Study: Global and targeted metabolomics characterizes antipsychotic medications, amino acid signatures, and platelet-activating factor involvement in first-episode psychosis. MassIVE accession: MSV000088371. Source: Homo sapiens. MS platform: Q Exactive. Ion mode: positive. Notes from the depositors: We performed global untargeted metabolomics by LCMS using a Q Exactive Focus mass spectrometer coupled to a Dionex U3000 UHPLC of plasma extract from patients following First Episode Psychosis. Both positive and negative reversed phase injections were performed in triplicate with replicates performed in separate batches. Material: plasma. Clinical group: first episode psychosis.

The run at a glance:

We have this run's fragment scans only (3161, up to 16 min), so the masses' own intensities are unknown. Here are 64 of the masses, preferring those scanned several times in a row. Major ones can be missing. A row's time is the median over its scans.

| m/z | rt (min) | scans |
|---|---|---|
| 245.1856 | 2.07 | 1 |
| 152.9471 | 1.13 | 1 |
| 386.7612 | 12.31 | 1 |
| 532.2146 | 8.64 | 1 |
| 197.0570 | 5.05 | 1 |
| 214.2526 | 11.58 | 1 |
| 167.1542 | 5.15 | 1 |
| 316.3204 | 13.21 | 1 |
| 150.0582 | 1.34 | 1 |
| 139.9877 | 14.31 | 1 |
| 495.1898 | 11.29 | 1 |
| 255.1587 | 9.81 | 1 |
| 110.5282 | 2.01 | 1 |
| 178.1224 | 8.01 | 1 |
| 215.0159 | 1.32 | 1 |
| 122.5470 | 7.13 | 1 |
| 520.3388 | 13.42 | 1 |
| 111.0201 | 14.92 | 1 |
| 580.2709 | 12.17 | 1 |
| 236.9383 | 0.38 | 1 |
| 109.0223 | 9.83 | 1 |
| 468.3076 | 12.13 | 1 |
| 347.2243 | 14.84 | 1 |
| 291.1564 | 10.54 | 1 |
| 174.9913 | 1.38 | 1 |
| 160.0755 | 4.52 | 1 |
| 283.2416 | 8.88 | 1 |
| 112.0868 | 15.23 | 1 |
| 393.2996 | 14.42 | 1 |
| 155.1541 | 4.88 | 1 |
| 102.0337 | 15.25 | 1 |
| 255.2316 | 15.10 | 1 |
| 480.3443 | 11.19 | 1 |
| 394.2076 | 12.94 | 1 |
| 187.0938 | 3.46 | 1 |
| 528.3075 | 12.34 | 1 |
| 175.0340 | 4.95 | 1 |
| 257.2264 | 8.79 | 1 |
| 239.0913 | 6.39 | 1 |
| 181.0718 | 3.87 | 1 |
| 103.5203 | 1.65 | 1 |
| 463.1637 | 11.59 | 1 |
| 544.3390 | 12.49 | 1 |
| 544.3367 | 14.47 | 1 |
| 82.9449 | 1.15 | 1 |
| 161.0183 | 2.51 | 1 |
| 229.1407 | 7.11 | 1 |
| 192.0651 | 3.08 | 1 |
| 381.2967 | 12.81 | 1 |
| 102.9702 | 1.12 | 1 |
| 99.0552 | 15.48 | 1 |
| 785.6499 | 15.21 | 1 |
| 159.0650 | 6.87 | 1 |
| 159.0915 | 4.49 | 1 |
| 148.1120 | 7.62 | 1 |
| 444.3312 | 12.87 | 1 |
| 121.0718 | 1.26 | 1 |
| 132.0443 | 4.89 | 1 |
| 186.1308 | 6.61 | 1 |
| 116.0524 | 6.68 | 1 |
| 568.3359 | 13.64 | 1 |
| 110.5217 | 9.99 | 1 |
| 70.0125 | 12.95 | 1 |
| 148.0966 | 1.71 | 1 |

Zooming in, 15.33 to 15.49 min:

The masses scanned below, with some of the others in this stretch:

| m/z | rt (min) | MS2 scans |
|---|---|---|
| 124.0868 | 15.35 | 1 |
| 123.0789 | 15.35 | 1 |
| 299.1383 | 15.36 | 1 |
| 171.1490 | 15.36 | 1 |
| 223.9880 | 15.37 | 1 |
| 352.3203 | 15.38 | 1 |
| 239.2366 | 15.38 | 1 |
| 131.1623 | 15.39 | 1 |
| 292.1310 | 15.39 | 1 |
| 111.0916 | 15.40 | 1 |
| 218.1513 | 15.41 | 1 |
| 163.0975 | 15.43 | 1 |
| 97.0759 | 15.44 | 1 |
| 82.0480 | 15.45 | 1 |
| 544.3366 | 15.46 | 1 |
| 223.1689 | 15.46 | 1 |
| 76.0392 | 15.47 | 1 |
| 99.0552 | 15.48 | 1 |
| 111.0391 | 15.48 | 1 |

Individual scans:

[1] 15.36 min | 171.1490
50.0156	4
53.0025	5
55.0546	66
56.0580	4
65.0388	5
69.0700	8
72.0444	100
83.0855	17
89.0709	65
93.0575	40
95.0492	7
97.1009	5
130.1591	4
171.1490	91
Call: Likely formula C9H18N2O ([M+H]+, ion C9H19N2O+). (p = 0.86).
Possible structures for C9H18N2O [M+H]+ (probability):
3-Cyclohexyl-1,1-dimethylurea, CN(C)C(=O)NC1CCCCC1: 29%
none of these: 71%
Fragment ions:
171.1490 = C9H19N2O+ precursor
97.1009 = C7H13+
93.0575 = C6H7N+•
89.0709 = C3H9N2O+
83.0855 = C6H11+
72.0444 = C3H6NO+
69.0700 = C5H9+
65.0388 = C5H5+
55.0546 = C4H7+
53.0025 = C3HO+

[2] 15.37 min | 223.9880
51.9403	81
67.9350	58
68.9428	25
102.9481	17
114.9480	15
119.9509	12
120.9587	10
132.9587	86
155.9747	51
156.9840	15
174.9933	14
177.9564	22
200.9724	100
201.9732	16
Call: Likely inorganic or metal-containing ion. (p = 0.80)

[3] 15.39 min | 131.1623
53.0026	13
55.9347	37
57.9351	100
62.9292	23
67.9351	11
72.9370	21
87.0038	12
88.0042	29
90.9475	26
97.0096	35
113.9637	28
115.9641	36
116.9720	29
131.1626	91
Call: Likely inorganic or metal-containing ion. (p = 0.80)

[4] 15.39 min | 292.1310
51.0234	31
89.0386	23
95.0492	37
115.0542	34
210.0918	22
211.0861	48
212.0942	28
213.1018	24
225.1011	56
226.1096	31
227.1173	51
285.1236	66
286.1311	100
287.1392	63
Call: Likely metal adduct ion. (p = 0.60)

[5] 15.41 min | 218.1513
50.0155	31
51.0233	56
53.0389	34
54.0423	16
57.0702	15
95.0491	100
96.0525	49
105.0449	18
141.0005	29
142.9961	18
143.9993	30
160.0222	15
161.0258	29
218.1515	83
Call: The ion is C12H21NNaO+. This ion alone may not settle the call.

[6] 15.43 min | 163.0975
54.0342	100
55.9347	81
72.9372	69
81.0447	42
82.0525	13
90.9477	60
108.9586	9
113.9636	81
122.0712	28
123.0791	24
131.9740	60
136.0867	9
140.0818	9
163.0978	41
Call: The ion is C8H11N4+. Some main peaks are unassigned, so the spectrum may be mixed.

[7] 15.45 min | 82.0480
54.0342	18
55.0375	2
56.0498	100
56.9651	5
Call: The ion is C4H5N2+. What was isolated is the M+1 isotope of that ion.

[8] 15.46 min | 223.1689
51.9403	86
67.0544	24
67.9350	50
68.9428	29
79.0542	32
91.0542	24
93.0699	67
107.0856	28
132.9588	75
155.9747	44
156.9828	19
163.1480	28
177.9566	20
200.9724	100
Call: Likely formula C14H22O2 ([M+H]+, ion C14H23O2+). Some main peaks are unassigned, so the spectrum may be mixed.

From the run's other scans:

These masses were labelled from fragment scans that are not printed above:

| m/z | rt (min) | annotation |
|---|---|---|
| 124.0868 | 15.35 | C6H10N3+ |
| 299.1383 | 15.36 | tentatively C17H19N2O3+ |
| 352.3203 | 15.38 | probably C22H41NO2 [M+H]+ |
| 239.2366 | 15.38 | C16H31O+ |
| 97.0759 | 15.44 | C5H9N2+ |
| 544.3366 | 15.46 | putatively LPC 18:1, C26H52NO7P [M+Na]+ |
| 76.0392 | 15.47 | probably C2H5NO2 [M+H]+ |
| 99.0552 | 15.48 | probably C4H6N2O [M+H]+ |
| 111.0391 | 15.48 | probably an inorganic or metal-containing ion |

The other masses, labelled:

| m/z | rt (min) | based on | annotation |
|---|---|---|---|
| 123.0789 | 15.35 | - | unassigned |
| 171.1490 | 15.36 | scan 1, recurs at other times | probably C9H18N2O [M+H]+ (perhaps background, or a peak's tail) |
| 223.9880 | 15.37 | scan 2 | probably an inorganic or metal-containing ion |
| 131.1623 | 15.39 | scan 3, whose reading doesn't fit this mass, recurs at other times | unassigned (perhaps background, or a peak's tail) |
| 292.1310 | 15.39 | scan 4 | probably a metal adduct ion |
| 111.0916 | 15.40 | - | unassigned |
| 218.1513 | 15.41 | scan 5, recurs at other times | probably C12H21NNaO+ (perhaps background, or a peak's tail) |
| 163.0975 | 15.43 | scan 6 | probably C8H11N4+ (the spectrum may be mixed) |
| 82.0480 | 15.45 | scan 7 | perhaps an isotope peak of C4H5N2+ |
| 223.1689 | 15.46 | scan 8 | probably C14H22O2 [M+H]+ (the spectrum may be mixed) |